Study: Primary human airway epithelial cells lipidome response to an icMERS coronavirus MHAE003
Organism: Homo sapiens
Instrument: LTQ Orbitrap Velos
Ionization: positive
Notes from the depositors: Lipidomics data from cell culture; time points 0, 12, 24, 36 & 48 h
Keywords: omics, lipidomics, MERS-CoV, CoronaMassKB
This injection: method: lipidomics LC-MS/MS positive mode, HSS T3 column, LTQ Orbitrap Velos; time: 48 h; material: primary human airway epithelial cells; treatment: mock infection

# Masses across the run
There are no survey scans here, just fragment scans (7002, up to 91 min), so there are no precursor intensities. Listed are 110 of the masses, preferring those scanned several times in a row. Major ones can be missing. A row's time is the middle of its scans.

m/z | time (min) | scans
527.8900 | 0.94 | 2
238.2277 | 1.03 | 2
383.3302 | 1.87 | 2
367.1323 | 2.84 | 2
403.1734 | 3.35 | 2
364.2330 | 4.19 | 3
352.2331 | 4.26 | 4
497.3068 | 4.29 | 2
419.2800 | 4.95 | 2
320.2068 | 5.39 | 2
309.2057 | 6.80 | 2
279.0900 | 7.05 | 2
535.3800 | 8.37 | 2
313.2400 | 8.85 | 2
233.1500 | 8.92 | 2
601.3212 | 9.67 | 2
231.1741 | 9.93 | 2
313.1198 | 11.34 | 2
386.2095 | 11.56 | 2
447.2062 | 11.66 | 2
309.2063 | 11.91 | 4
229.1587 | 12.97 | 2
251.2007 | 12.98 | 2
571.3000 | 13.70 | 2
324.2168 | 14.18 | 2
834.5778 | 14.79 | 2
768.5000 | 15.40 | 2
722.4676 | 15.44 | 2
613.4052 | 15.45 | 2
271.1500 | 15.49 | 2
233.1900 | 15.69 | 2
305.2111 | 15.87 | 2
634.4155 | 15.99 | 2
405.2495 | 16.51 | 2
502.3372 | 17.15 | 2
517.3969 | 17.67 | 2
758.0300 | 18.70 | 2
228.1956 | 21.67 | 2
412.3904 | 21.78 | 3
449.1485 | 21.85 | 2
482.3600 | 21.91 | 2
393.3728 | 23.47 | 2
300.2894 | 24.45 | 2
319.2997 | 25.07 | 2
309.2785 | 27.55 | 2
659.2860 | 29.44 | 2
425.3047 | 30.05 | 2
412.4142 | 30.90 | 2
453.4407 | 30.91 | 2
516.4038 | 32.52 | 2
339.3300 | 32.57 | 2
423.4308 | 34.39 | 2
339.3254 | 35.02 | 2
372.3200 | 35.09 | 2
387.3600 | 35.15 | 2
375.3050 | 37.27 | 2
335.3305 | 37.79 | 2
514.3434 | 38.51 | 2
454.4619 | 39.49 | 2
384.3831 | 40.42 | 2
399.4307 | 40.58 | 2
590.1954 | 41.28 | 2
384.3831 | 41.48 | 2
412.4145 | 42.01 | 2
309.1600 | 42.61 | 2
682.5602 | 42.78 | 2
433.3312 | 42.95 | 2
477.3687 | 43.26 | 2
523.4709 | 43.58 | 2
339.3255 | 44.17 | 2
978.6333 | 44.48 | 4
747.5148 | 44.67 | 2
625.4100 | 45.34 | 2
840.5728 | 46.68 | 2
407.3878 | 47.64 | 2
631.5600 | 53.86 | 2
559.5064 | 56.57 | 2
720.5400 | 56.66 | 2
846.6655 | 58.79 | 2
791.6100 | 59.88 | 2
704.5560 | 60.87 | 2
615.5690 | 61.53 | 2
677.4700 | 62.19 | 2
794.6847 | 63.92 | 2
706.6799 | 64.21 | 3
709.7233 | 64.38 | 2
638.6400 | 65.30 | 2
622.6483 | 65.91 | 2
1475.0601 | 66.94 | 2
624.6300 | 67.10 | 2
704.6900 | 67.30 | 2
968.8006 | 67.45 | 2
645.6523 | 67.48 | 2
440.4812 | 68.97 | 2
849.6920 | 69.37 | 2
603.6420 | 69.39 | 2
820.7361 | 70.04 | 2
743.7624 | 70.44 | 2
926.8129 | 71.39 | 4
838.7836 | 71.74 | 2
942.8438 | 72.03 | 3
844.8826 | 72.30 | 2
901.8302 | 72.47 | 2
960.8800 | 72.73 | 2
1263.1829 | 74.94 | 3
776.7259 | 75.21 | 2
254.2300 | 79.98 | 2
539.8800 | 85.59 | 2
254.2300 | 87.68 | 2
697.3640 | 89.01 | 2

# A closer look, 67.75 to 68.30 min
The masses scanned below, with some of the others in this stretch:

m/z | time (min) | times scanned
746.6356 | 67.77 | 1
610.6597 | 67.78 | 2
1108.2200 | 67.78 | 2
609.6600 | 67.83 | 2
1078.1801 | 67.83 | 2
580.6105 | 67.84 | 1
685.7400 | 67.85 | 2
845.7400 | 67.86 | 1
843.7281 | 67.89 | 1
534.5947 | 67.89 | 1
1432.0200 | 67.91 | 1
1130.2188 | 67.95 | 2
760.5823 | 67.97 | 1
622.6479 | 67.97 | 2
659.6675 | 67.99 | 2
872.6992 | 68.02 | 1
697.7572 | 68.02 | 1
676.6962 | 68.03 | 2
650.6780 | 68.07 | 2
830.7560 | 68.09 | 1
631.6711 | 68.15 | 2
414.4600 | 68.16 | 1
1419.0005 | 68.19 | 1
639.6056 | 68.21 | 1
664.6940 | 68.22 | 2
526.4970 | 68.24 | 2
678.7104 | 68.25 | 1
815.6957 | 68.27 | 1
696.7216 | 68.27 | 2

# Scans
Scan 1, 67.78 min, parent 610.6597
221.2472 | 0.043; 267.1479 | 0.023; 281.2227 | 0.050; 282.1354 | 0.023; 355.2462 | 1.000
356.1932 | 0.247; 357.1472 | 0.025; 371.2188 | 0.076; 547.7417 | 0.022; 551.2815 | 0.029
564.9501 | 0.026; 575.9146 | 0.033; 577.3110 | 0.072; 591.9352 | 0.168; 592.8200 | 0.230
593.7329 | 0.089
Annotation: Reads as siloxane background ion. This scan alone may not settle the call. Estimated probability 0.93.

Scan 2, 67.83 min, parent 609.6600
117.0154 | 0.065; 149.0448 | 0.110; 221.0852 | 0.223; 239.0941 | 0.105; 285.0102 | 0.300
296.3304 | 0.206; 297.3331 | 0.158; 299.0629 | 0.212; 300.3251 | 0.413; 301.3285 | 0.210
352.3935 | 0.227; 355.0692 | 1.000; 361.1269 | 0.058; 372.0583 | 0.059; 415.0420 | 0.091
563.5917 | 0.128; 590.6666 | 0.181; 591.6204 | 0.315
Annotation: Reads as inorganic or metal-containing ion. This scan alone may not settle the call. Estimated probability 0.78.

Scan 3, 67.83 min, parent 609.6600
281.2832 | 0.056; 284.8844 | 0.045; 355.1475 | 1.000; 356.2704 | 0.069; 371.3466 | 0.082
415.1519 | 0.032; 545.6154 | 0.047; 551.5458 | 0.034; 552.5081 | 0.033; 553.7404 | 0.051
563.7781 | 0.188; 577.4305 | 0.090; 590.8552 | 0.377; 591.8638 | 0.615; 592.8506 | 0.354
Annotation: Reads as inorganic or metal-containing ion. This scan alone may not settle the call. Estimated probability 0.78.

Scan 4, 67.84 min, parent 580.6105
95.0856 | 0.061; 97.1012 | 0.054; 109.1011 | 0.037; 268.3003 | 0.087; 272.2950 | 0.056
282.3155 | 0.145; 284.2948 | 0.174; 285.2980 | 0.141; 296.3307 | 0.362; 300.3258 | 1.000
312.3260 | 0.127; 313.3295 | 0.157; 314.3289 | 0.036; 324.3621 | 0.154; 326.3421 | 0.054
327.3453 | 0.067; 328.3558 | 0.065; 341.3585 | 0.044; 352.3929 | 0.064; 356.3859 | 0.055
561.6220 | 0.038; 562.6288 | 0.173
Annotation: Reads as inorganic or metal-containing ion. This scan alone may not settle the call. Estimated probability 0.75.

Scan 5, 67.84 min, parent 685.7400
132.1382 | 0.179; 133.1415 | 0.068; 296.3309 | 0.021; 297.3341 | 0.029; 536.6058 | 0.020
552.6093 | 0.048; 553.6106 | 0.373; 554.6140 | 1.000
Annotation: Reads as inorganic or metal-containing ion. This scan alone may not settle the call. Estimated probability 0.75.

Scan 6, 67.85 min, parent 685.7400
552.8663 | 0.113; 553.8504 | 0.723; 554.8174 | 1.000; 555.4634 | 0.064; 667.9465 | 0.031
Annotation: Reads as inorganic or metal-containing ion. This scan alone may not settle the call. Estimated probability 0.75.

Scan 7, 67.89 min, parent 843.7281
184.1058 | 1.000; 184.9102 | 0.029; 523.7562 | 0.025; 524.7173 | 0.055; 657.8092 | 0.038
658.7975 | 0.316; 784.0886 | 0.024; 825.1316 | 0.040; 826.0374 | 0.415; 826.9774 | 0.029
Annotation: Ion formula probably C49H100N2O6P+. This scan alone may not settle the call. Much of the strong signal is not assigned to this ion.

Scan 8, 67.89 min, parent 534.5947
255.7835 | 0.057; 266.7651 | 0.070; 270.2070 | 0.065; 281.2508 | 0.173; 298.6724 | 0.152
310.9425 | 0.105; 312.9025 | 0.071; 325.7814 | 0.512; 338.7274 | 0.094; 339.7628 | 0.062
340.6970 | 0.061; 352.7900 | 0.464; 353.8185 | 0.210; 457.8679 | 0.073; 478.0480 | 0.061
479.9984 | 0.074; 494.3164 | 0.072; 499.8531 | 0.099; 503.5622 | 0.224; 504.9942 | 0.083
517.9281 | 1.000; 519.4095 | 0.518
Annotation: Ion formula probably C37H76N+. This scan alone may not settle the call. Much of the strong signal is not assigned to this ion.

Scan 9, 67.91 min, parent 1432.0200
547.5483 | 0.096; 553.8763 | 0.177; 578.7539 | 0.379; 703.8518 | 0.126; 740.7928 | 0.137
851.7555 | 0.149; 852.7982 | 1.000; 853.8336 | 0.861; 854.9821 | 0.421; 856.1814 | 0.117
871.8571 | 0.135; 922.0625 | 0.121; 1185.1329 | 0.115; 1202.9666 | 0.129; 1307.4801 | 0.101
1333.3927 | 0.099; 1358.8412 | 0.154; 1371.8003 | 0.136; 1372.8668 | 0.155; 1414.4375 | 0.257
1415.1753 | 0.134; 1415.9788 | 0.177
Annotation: Ion formula probably C77H150NaO17P2+. Much of the strong signal is not assigned to this ion.

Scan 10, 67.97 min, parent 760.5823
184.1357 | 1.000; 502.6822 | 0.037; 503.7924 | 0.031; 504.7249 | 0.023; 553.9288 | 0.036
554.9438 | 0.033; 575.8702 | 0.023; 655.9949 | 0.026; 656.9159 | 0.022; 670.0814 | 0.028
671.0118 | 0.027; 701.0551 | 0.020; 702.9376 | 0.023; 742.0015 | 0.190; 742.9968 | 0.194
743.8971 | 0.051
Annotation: The ion is C42H83NO8P+. This scan alone may not settle the call. Much of the strong signal is not assigned to this ion.

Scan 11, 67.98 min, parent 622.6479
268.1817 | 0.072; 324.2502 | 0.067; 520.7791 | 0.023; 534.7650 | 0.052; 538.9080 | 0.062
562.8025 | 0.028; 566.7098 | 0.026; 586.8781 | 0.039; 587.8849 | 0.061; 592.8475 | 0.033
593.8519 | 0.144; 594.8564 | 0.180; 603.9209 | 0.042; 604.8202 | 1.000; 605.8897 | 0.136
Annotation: Ion formula probably C41H84NO2+. This scan alone may not settle the call.

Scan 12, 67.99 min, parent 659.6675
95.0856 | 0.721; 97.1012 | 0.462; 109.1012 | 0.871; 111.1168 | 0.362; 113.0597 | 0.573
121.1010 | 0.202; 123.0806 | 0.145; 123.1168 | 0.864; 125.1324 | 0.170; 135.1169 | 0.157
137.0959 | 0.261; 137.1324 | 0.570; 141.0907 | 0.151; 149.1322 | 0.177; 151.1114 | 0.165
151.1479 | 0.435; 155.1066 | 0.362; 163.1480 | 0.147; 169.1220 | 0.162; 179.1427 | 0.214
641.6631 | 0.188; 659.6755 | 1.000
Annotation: Candidate ion formulas, none certain: C45H87O2+, score 0.80. Assuming C45H87O2+: peaks explained: 641.6631 C45H85O+, 179.1427 C12H19O+, 169.1220 C10H17O2+, 163.1480 C12H19+, 155.1066 C9H15O2+, 151.1479 C11H19+, 151.1114 C10H15O+, 149.1322 C11H17+, 141.0907 C8H13O2+, 137.1324 C10H17+, 137.0959 C9H13O+, 135.1169 C10H15+, 125.1324 C9H17+, 123.1168 C9H15+, 123.0806 C8H11O+, 121.1010 C9H13+, 113.0597 C6H9O2+, 111.1168 C8H15+, 109.1012 C8H13+, 97.1012 C7H13+, 95.0856 C7H11+. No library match.

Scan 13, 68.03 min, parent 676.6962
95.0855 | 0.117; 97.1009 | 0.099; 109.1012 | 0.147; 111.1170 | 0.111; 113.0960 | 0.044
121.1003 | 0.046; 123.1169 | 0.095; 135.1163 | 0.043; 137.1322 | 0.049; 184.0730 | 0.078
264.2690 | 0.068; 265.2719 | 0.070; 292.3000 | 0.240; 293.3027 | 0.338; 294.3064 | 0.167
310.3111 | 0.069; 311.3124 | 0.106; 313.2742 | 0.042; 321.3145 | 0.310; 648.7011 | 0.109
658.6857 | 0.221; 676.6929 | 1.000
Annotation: Precursor loses H2O to 658.6857, CO to 648.7011. Fragments with one fitting formula: 137.1322 C10H17+, 135.1163 C10H15+, 123.1169 C9H15+, 111.1170 C8H15+, 109.1012 C8H13+, 97.1009 C7H13+, 95.0855 C7H11+. No confident formula. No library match.

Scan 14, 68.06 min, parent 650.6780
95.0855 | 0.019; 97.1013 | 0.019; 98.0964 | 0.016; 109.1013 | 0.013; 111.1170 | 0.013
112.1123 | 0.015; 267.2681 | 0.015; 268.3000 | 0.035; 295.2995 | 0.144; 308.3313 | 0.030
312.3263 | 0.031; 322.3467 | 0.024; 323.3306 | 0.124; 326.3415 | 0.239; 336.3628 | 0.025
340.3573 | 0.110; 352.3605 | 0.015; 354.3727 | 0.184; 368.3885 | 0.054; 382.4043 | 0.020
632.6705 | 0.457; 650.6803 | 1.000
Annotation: Ion formula probably C43H88NO2+. Estimated probability 0.61.
Peak formulas, by exact mass:
  650.6803 = C43H88NO2+ precursor
  632.6705 = C43H86NO+ (H2O lost)
  382.4043 = C25H52NO+
  368.3885 = C24H50NO+
  354.3727 = C23H48NO+
  340.3573 = C22H46NO+
  336.3628 = C23H46N+
  326.3415 = C21H44NO+
  323.3306 = C22H43O+
  322.3467 = C22H44N+
  312.3263 = C20H42NO+
  308.3313 = C21H42N+
  295.2995 = C20H39O+
  268.3000 = C18H38N+
  97.1013 = C7H13+
  95.0855 = C7H11+

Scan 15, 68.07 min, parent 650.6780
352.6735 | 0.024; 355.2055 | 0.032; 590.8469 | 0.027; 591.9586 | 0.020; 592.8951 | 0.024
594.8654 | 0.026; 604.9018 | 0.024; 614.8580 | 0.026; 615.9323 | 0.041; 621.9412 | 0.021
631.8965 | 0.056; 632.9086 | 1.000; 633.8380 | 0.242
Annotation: Reads as inorganic or metal-containing ion. This scan alone may not settle the call. Estimated probability 0.78.

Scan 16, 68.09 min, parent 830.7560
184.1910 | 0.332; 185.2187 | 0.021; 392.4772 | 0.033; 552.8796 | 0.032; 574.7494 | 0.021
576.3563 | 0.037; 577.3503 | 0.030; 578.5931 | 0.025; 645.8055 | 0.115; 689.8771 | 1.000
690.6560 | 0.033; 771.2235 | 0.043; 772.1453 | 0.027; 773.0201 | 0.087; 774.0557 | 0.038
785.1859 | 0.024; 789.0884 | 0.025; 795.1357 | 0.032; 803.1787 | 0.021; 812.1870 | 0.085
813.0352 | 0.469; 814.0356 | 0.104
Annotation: Ion formula probably C53H100NO5+. This scan alone may not settle the call. Much of the strong signal is not assigned to this ion.

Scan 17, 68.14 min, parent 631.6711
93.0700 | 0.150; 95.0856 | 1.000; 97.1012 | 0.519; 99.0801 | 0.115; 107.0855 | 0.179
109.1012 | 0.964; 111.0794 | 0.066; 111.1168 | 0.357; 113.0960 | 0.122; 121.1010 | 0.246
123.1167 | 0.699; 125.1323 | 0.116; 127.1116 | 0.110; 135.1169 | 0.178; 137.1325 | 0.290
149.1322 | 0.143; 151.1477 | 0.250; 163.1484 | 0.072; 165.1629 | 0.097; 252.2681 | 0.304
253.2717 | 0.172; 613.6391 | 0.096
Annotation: Fragments with one fitting formula: 165.1629 C12H21+, 163.1484 C12H19+, 151.1477 C11H19+, 149.1322 C11H17+, 137.1325 C10H17+, 135.1169 C10H15+, 125.1323 C9H17+, 123.1167 C9H15+, 121.1010 C9H13+, 111.1168 C8H15+, 109.1012 C8H13+, 107.0855 C8H11+, 97.1012 C7H13+, 95.0856 C7H11+, 93.0700 C7H9+. Candidate ion formulas, none certain: C44H87O+, score 0.14. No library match.

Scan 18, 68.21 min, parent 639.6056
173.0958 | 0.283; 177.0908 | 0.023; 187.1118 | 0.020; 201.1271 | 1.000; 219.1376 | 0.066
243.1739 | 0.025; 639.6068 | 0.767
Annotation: Candidate ion formulas, none certain: C44H79O2+, score 0.87; C39H79N2O4+, score 0.09. If right, neutral C44H78O2, [M+H]+. Assuming C44H79O2+: assigned ions: 219.1376 C14H19O2+, 201.1271 C14H17O+, 173.0958 C12H13O+. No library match.

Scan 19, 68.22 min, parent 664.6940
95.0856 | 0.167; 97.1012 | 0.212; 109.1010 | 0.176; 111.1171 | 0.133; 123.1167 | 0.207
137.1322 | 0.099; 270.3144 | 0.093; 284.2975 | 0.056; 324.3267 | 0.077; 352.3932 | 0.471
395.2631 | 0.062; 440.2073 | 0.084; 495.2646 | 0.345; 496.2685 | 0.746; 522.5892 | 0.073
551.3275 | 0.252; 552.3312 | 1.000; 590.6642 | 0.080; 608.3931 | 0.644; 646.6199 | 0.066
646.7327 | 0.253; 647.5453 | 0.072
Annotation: Ion formula probably C44H90NO2+. This scan alone may not settle the call.

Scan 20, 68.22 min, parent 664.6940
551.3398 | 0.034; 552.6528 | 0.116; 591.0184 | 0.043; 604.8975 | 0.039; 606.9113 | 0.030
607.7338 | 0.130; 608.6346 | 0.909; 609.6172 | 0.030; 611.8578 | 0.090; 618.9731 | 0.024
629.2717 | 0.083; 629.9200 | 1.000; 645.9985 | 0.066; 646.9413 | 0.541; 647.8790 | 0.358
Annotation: Ion formula probably C44H90NO2+. This scan alone may not settle the call.

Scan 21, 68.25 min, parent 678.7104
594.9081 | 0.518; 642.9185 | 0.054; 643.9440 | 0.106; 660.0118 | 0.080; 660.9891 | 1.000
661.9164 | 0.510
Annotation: Reads as inorganic or metal-containing ion. This scan alone may not settle the call. Estimated probability 0.77.

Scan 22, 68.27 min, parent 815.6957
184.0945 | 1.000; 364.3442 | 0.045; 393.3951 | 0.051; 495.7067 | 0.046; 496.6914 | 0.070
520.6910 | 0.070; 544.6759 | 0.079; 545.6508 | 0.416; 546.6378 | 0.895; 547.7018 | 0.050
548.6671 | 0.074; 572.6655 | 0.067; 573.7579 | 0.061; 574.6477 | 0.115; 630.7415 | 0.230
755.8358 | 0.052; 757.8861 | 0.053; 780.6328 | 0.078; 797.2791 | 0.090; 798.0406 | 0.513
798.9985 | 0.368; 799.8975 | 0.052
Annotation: Ion formula probably C47H96N2O6P+. This scan alone may not settle the call.

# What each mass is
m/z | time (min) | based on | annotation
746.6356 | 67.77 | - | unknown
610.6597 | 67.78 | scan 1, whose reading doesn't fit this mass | unknown
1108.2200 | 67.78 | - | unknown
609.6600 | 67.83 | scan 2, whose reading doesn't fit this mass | unknown
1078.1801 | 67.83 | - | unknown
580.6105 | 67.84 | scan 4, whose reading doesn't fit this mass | unknown
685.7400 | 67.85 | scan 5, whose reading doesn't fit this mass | unknown
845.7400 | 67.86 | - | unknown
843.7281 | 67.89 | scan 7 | tentatively C49H100N2O6P+ (the spectrum may be mixed)
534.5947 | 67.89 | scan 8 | tentatively C37H76N+ (the spectrum may be mixed)
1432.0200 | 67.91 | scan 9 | tentatively C77H150NaO17P2+ (the spectrum may be mixed)
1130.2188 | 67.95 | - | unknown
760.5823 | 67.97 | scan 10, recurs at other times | probably C42H83NO8P+ (the spectrum may be mixed) (perhaps background, or a peak's tail)
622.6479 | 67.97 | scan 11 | tentatively C41H84NO2+
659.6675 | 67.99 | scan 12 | unknown
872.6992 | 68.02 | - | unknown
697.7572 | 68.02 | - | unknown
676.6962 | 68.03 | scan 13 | unknown
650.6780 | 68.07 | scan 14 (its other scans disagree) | tentatively C43H88NO2+
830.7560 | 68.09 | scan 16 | tentatively C53H100NO5+ (the spectrum may be mixed)
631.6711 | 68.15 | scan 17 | unknown
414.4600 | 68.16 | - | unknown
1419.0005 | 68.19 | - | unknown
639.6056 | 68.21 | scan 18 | unknown
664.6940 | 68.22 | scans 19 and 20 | tentatively C44H90NO2+
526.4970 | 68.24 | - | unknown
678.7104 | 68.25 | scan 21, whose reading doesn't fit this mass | unknown
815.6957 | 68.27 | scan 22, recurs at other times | tentatively C47H96N2O6P+ (perhaps background, or a peak's tail)
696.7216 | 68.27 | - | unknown